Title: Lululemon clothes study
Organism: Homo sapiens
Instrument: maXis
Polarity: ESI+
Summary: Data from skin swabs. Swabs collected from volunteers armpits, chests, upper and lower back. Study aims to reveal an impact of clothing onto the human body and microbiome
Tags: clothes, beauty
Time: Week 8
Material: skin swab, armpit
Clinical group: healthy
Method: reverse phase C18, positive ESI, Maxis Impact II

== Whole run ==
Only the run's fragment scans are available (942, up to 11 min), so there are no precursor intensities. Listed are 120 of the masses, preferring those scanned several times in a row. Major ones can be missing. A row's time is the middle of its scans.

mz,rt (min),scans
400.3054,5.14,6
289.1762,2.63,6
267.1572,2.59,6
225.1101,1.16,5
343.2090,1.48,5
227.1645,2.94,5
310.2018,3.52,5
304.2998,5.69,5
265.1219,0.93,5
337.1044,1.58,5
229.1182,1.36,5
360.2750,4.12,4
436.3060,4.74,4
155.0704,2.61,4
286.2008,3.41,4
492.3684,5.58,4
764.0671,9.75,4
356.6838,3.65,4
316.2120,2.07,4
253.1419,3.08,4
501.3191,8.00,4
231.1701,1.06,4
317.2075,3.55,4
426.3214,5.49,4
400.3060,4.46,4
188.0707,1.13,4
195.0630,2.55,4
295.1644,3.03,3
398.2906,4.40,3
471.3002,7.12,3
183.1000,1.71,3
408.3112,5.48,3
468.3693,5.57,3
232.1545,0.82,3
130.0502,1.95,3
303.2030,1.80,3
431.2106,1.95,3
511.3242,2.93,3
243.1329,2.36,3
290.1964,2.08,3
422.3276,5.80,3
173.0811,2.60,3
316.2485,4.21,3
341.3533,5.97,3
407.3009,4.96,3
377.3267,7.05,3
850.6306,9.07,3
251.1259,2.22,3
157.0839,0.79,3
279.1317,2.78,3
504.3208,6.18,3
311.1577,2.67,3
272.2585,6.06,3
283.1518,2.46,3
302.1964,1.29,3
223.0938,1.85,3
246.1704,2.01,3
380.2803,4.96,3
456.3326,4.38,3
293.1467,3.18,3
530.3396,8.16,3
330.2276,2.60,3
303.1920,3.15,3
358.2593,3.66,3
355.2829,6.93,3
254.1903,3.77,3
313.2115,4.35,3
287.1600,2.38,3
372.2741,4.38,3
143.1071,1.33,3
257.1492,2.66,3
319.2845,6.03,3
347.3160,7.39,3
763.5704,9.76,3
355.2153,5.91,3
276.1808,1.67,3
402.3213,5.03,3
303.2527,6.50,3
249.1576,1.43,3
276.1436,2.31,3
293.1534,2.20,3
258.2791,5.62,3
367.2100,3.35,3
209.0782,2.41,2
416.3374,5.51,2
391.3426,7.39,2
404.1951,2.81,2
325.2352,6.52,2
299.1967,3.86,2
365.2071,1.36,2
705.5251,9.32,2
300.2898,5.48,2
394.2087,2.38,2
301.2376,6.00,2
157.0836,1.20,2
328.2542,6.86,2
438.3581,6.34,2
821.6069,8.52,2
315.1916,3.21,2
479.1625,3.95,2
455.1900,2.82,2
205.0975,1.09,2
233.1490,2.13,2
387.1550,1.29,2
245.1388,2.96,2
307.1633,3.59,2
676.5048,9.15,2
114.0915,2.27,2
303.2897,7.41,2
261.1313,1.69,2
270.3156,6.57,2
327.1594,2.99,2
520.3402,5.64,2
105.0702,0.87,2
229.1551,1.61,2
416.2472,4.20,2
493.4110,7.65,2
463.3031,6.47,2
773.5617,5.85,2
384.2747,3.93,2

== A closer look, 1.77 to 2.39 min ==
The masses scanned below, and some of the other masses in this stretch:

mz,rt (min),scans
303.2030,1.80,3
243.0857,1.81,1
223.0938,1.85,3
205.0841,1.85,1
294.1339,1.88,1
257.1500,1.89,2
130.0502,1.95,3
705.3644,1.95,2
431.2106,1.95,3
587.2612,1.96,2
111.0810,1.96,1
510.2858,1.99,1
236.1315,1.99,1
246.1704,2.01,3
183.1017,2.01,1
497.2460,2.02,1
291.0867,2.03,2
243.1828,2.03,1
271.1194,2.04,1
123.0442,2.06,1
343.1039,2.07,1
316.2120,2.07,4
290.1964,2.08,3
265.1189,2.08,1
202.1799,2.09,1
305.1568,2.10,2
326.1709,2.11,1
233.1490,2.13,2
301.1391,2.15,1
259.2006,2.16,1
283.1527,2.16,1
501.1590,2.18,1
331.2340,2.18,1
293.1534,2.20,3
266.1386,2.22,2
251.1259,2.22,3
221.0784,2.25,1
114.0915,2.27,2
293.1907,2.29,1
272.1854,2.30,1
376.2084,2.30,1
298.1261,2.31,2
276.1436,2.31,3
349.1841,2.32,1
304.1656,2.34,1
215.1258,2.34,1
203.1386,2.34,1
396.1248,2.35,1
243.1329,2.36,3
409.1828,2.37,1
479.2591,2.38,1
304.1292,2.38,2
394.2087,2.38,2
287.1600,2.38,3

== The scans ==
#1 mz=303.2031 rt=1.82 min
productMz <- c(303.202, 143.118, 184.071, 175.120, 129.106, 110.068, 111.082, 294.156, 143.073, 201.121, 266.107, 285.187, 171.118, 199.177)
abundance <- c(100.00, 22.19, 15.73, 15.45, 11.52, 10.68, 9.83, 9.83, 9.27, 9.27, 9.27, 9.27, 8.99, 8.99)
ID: Formula: undetermined. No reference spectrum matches.

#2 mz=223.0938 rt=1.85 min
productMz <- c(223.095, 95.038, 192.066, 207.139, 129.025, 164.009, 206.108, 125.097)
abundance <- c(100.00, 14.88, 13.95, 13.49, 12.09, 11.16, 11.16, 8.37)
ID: Ion formula probably C10H16NaO4+. A better scan would help confirm this.

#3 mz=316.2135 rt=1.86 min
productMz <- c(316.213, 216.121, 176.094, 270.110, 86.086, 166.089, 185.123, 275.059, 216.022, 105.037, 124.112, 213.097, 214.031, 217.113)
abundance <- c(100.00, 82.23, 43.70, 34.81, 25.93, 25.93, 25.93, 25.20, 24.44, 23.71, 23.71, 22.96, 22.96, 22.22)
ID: Ion formula probably C16H30NO5+. A better scan would help confirm this. Much of the strong signal is not assigned to this ion.

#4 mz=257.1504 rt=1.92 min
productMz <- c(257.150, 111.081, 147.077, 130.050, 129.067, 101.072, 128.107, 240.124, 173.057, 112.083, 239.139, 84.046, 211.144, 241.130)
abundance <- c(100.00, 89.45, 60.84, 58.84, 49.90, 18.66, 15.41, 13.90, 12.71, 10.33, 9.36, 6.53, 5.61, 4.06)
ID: Likely formula C12H20N2O4 ([M+H]+, ion C12H21N2O4+). Confidence 0.72. Class: Carboxylic acids and derivatives.
Possible structures for C12H20N2O4 [M+H]+ (probability):
  0.17 N(2)-[(2E)-3-methylhex-2-enoyl]-glutamine, CCCC(C)=CC(=O)NC(CCC(N)=O)C(=O)O
  0.06 5-amino-2-(hept-2-enoylamino)-5-oxopentanoic acid, CCCCC=CC(=O)NC(CCC(N)=O)C(=O)O (in silico)
  0.77 other
Fragment ions:
  84.046 C4H6NO+
  101.072 C4H9N2O+
  111.081 C7H11O+
  128.107 C7H14NO+
  129.067 C5H9N2O2+
  130.050 C5H8NO3+
  147.077 C5H11N2O3+
  173.057 C6H9N2O4+ (C6H12 lost)
  211.144 C11H19N2O2+ (CH2O2 lost)
  239.139 C12H19N2O3+ (H2O lost)
  240.124 C12H18NO4+ (NH3 lost)
  257.150 C12H21N2O4+ (precursor)

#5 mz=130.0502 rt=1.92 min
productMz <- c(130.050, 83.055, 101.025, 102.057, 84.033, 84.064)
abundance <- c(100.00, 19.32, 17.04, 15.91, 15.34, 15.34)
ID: Composition C5H8NO3+; not identified further. A better scan would help confirm this.

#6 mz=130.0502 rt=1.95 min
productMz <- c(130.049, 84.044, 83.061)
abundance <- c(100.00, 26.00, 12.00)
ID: Likely formula C5H7NO3 ([M+H]+, ion C5H8NO3+). Confidence 0.83.
Possible structures (probability):
  0.36 Pyroglutamic acid, O=C1CCC(C(=O)O)N1 as [M+H]+
  0.06 3,4-dihydro-2H-1,4-oxazine-3-carboxylic acid, O=C(O)C1COC=CN1 as [M+H]+
  0.05 4-hydroxy-2,3-dihydro-1H-pyrrole-2-carboxylic acid, O=C(O)C1CC(O)=CN1 as [M+H]+
  0.05 glutamic acid, NC(CCC(=O)O)C(=O)O as [M+H-H2O]+
  0.48 other
Fragment ions:
  84.044 C4H6NO+ (CH2O2 lost)
  130.049 C5H8NO3+ (precursor)

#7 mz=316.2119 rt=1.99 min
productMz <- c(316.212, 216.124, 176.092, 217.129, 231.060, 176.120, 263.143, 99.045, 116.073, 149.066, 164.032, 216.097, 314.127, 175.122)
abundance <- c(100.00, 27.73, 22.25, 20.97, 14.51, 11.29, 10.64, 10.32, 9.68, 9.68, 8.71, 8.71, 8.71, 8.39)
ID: Likely formula C16H29NO5 ([M+H]+, ion C16H30NO5+). A better scan would help confirm this. Confidence 0.75.
Possible structures for C16H29NO5 [M+H]+ (probability):
  0.27 COC(=O)CCC(=O)OCCN1C(C)(C)CC(O)CC1(C)C
  0.11 C=C(CC(=O)OC)OOCCN1C(C)(C)CC(O)CC1(C)C
  0.04 COC(=O)CCC(=O)OCCN1C(C)(C)CCC(O)C1(C)C
  0.58 other
Fragment ions:
  99.045 C5H7O2+
  176.092 C7H14NO4+
  216.124 C10H18NO4+
  316.212 C16H30NO5+ (precursor)

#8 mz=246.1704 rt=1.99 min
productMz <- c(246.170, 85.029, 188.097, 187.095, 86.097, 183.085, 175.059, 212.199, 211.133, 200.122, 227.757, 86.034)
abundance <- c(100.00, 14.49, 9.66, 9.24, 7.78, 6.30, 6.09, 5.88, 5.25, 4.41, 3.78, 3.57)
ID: Composition C12H24NO4+; not identified further.

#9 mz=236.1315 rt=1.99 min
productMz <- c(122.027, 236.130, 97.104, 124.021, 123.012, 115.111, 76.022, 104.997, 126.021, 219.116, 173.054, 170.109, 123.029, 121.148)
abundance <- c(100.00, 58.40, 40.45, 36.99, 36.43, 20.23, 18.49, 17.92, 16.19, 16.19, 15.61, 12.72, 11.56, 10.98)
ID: Likely formula C10H21NO3S ([M+H]+, ion C10H22NO3S+). Confidence 0.93. Class: Carboxylic acids and derivatives.
Possible structures for C10H21NO3S [M+H]+ (probability):
  0.41 S-(1-hydroxy-3-methylhexan-3-yl)-cysteine, CCCC(C)(CCO)SCC(N)C(=O)O
  0.59 other
Fragment ions:
  76.022 C2H6NS+
  115.111 C7H15O+
  122.027 C3H8NO2S+
  123.012 C3H7O3S+
  124.021 C6H6NS+
  236.130 C10H22NO3S+ (precursor)

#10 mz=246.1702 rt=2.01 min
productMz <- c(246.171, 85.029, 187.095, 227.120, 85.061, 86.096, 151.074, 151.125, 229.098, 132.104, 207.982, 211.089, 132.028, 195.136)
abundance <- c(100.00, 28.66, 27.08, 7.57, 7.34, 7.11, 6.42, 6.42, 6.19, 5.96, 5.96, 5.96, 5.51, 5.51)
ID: Composition C12H24NO4+; not identified further. Confidence 0.90.
Fragment ions:
  85.029 C4H5O2+
  86.096 C5H12N+
  132.028 C4H6NO4+
  132.104 C6H14NO2+
  151.074 C9H11O2+
  187.095 C9H15O4+ (C3H9N lost)
  246.171 C12H24NO4+ (precursor)

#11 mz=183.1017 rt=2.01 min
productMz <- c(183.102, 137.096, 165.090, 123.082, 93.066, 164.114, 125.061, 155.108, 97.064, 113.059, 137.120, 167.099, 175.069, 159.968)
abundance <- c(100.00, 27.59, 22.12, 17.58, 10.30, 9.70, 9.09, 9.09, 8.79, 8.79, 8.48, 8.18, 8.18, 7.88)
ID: Likely formula C10H14O3 ([M+H]+, ion C10H15O3+).

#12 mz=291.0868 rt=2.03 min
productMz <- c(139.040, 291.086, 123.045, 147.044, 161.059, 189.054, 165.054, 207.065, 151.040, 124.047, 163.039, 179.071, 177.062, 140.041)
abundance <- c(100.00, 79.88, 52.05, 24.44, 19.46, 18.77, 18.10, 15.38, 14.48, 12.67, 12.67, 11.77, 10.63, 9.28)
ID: Composition C15H15O6+; not identified further. Confidence 1.00. Class: Flavonoids.
Fragment ions:
  123.045 C7H7O2+
  139.040 C7H7O3+
  147.044 C9H7O2+
  151.040 C8H7O3+
  161.059 C10H9O2+
  163.039 C9H7O3+
  165.054 C9H9O3+
  179.071 C10H11O3+
  189.054 C11H9O3+
  207.065 C11H11O4+ (C4H4O2 lost)
  291.086 C15H15O6+ (precursor)

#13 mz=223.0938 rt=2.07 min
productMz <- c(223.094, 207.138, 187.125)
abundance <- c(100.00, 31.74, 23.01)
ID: Ion formula probably C10H16NaO4+. Another ion of the same compound would help confirm this.

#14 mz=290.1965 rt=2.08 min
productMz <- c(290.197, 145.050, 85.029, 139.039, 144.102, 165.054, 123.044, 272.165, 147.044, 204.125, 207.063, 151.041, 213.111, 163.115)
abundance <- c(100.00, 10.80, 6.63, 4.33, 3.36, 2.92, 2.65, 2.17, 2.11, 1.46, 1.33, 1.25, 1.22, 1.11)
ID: [M+H]+ of CAR 7:0;O, C14H27NO5 (rule-based lipid annotation).
Fragment ions:
  85.029 C4H5O2+
  123.044 C7H7O2+
  139.039 C7H7O3+
  144.102 C7H14NO2+
  145.050 C6H9O4+
  147.044 C9H7O2+
  151.041 C8H7O3+
  204.125 C9H18NO4+ (C5H10O lost)
  213.111 C11H17O4+
  290.197 C14H28NO5+ (precursor)

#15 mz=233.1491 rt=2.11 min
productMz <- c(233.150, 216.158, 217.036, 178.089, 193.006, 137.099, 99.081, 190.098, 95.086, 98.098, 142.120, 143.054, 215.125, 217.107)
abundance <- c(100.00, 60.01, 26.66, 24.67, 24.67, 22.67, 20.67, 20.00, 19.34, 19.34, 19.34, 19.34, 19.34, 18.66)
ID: By mass alone: 98.098 C6H12N+, 95.086 C7H11+. Formula: undetermined. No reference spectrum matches.

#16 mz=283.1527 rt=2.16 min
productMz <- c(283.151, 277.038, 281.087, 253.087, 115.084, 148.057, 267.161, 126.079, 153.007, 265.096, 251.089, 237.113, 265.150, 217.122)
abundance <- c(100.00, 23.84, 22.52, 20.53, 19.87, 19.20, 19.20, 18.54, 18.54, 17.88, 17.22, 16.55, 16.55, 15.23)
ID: Ion formula probably C15H23O5+. A better scan would help confirm this. Much of the strong signal is not assigned to this ion.

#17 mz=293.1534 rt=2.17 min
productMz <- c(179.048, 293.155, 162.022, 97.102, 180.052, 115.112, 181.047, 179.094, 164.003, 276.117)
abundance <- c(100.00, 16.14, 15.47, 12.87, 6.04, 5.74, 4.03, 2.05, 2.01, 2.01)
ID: [M+H]+ of C12H24N2O4S; probably S-(1-hydroxy-3-methylhexan-3-yl)-cysteinylglycine, CCCC(C)(CCO)SCC(N)C(=O)NCC(=O)O or a near isomer. Confidence 0.72. Class: Carboxylic acids and derivatives.
Fragment ions:
  97.102 C7H13+
  115.112 C7H15O+
  162.022 C5H8NO3S+
  179.048 C5H11N2O3S+
  293.155 C12H25N2O4S+ (precursor)

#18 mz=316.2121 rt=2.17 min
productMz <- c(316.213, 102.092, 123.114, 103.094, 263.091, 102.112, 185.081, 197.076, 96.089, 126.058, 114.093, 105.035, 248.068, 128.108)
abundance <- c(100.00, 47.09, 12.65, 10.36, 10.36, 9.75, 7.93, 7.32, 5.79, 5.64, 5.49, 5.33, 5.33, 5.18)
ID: Ion formula probably C16H30NO5+. A better scan would help confirm this.

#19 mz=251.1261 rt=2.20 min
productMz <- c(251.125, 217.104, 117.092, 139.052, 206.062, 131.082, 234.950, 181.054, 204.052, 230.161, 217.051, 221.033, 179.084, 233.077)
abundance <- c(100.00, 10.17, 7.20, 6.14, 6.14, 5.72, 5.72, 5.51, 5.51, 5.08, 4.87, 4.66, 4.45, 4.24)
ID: Ion formula probably C12H20NaO4+. A better scan would help confirm this.

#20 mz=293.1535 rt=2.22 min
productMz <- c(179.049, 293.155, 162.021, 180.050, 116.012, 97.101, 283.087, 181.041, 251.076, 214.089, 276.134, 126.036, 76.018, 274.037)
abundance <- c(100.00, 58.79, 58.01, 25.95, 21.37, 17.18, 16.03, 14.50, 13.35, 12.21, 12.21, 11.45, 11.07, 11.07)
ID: Ion formula probably C12H25N2O4S+. Confidence 0.65.
Possible structures for C12H24N2O4S [M+H]+ (probability):
  0.44 S-(1-hydroxy-3-methylhexan-3-yl)-cysteinylglycine, CCCC(C)(CCO)SCC(N)C(=O)NCC(=O)O
  0.06 CCCC(SCC(N)C(=O)NCC(=O)O)C(C)CO
  0.06 CCCC(C)(CCO)NC(CS)C(=O)NCC(=O)O
  0.44 other
Fragment ions:
  97.101 C7H13+
  126.036 C6H8NS+
  162.021 C5H8NO3S+
  179.049 C5H11N2O3S+
  214.089 C10H16NO2S+
  293.155 C12H25N2O4S+ (precursor)

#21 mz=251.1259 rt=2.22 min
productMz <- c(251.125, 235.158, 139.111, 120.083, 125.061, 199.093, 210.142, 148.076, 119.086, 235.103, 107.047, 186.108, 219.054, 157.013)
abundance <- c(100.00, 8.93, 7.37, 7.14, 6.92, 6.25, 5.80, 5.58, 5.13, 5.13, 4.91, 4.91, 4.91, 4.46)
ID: Ion formula probably C12H20NaO4+. A better scan would help confirm this.

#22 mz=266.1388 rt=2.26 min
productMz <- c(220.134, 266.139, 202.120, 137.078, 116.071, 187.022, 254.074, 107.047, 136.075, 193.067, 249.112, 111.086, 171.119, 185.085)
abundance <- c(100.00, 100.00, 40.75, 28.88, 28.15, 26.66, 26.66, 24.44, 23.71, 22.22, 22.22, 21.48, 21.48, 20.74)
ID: Ion formula probably C14H20NO4+.

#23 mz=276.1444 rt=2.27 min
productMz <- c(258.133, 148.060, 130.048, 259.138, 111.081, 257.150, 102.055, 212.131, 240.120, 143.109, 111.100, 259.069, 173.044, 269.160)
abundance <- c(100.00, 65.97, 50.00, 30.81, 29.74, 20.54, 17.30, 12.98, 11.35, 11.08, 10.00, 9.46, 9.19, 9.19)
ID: Likely formula C12H21NO6 ([M+H]+, ion C12H22NO6+). Confidence 0.93. Class: Carboxylic acids and derivatives. A better scan would help confirm this.
Possible structures for C12H21NO6 [M+H]+ (probability):
  0.07 CCCC(O)CCC(=O)NC(CCC(=O)O)C(=O)O (in silico)
  0.07 2-(3-hydroxyheptanoylamino)pentanedioic acid, CCCCC(O)CC(=O)NC(CCC(=O)O)C(=O)O (in silico)
  0.86 other
Fragment ions:
  102.055 C4H8NO2+
  111.081 C7H11O+
  130.048 C5H8NO3+
  148.060 C5H10NO4+
  173.044 C7H9O5+
  258.133 C12H20NO5+ (H2O lost)

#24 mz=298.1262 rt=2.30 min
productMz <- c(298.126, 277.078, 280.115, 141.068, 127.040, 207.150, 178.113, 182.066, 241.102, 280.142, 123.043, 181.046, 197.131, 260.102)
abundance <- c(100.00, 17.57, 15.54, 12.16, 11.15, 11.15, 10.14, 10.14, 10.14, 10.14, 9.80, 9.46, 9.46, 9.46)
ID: Appears at about the same time as scan 23, and the two masses fit one molecule, C12H21NO6, as [M+H]+ there and [M+Na]+ here. The ion is then C12H21NNaO6+.

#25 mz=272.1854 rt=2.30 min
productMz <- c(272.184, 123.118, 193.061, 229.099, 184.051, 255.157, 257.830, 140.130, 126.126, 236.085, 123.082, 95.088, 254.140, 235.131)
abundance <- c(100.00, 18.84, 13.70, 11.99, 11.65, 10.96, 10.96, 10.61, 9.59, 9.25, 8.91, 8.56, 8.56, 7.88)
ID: Precursor loses NH3 to 255.157, C6H10O4 to 126.126. By mass alone: 123.118 C9H15+, 123.082 C8H11O+. Formula: undetermined. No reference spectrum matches.

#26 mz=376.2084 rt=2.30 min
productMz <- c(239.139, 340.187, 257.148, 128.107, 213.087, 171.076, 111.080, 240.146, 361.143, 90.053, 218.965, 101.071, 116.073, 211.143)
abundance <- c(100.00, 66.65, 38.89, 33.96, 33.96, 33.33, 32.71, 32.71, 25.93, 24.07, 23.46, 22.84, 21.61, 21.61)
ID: Precursor loses 2 H2O to 340.187. By mass alone: 101.071 C4H9N2O+, 90.053 C3H8NO2+. Formula: undetermined. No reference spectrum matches.

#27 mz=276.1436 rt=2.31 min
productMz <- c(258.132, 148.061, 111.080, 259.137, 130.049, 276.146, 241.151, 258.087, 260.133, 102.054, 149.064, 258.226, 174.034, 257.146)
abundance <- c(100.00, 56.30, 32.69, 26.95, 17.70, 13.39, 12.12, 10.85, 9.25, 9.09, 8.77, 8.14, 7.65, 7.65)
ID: Likely formula C12H21NO6 ([M+H]+, ion C12H22NO6+). Confidence 0.92. Class: Carboxylic acids and derivatives.
Possible structures for C12H21NO6 [M+H]+ (probability):
  0.10 2-(3-hydroxyheptanoylamino)pentanedioic acid, CCCCC(O)CC(=O)NC(CCC(=O)O)C(=O)O (in silico)
  0.08 CCCC(O)CCC(=O)NC(CCC(=O)O)C(=O)O (in silico)
  0.82 other
Fragment ions:
  102.054 C4H8NO2+
  111.080 C7H11O+
  130.049 C5H8NO3+
  148.061 C5H10NO4+
  258.132 C12H20NO5+ (H2O lost)
  276.146 C12H22NO6+ (precursor)

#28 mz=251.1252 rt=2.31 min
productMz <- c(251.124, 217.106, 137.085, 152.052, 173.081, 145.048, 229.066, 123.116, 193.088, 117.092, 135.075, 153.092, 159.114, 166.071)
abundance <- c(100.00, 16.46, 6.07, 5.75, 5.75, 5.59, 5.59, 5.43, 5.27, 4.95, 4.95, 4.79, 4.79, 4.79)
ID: Ion formula probably C12H20NaO4+. A better scan would help confirm this.

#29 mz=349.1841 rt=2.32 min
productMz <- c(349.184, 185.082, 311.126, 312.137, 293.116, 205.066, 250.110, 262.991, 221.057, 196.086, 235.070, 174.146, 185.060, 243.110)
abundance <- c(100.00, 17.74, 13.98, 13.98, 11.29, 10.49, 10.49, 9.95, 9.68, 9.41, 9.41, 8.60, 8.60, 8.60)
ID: Ion formula probably C14H30NaO8+. Another ion of the same compound would help confirm this.

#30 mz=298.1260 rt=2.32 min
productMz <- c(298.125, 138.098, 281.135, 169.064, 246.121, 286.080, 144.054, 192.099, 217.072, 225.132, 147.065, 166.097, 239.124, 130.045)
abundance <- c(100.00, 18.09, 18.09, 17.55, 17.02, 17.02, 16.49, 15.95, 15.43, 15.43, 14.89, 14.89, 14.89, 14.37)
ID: Appears at about the same time as scan 23, and the two masses fit one molecule, C12H21NO6, as [M+H]+ there and [M+Na]+ here. That would make the ion C12H21NNaO6+.

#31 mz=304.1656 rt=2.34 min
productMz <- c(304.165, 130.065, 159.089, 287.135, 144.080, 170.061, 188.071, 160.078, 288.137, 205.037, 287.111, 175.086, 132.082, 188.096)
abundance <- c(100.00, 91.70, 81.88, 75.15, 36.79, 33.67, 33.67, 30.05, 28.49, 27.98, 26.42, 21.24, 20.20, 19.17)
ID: Ion formula probably C16H22N3O3+. Confidence 0.73. Class: Carboxylic acids and derivatives.
Possible structures for C16H21N3O3 [M+H]+ (probability):
  0.15 tryptophylvaline, CC(C)C(NC(=O)C(N)Cc1c[nH]c2ccccc12)C(=O)O
  0.06 2-(2-aminopentanoylamino)-3-(1H-indol-3-yl)propanoic acid, CCCC(N)C(=O)NC(Cc1c[nH]c2ccccc12)C(=O)O
  0.06 Val-trp, CC(C)C(N)C(=O)NC(Cc1c[nH]c2ccccc12)C(=O)O
  0.03 CCCC(NC(=O)C(N)Cc1c[nH]c2ccccc12)C(=O)O (in silico)
  0.70 other
Fragment ions:
  130.065 C9H8N+
  132.082 C9H10N+
  144.080 C10H10N+
  170.061 C11H8NO+
  175.086 C10H11N2O+
  188.071 C11H10NO2+
  304.165 C16H22N3O3+ (precursor)

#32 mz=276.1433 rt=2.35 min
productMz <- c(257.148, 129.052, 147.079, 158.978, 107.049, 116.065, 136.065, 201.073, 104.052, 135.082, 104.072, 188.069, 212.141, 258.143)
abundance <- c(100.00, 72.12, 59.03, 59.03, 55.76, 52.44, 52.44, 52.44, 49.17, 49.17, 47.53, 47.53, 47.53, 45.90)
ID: Composition C12H22NO6+; not identified further. A better scan would help confirm this. Much of the strong signal is not assigned to this ion.

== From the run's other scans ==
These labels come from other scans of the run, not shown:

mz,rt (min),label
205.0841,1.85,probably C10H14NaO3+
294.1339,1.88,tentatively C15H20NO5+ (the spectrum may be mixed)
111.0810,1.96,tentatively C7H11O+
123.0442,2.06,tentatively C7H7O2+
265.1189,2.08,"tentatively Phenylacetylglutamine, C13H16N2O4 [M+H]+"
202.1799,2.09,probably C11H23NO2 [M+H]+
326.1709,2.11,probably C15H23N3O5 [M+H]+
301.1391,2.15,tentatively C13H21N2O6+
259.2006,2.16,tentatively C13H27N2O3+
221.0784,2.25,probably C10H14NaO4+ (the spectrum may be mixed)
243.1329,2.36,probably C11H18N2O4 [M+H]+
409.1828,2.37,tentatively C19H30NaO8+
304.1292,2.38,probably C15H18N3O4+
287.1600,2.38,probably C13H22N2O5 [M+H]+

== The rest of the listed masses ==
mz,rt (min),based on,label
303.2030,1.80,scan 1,no label
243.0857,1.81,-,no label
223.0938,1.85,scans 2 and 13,tentatively C10H16NaO4+
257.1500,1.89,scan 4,probably C12H20N2O4 [M+H]+
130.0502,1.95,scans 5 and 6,probably C5H7NO3 [M+H]+
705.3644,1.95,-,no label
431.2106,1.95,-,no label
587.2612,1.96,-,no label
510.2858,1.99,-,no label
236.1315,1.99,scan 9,probably C10H21NO3S [M+H]+
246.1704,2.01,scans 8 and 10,probably C12H24NO4+
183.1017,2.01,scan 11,probably C10H14O3 [M+H]+
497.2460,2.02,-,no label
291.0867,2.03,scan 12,C15H15O6+
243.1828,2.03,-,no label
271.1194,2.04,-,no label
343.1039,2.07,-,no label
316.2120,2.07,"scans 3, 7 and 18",probably C16H29NO5 [M+H]+
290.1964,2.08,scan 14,"CAR 7:0;O, C14H27NO5 [M+H]+"
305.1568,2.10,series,"probably an ethoxylated polymer, one of a series with steps of C2H4O"
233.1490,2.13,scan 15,no label
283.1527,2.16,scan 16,tentatively C15H23O5+ (the spectrum may be mixed)
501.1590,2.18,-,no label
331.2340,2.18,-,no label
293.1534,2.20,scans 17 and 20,"likely S-(1-hydroxy-3-methylhexan-3-yl)-cysteinylglycine or an isomer, C12H24N2O4S [M+H]+"
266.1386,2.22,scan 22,tentatively C14H20NO4+
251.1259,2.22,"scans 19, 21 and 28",tentatively C12H20NaO4+
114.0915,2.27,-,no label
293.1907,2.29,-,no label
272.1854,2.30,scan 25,no label
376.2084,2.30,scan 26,no label
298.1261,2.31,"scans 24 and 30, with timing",probably [M+Na]+ of the molecule that gives 276.1436 (C12H21NO6)
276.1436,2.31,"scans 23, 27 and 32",probably C12H21NO6 [M+H]+
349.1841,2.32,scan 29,"tentatively C14H30NaO8+, in a PEG-type series, so probably a contaminant"
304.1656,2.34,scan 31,tentatively C16H22N3O3+
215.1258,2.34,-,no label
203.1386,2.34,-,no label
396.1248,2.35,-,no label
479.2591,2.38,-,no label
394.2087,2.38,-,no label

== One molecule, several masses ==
- At 2.31 min, 2 masses probably come from one molecule, C12H21NO6: 276.1436 [M+H]+ and 298.1261 [M+Na]+.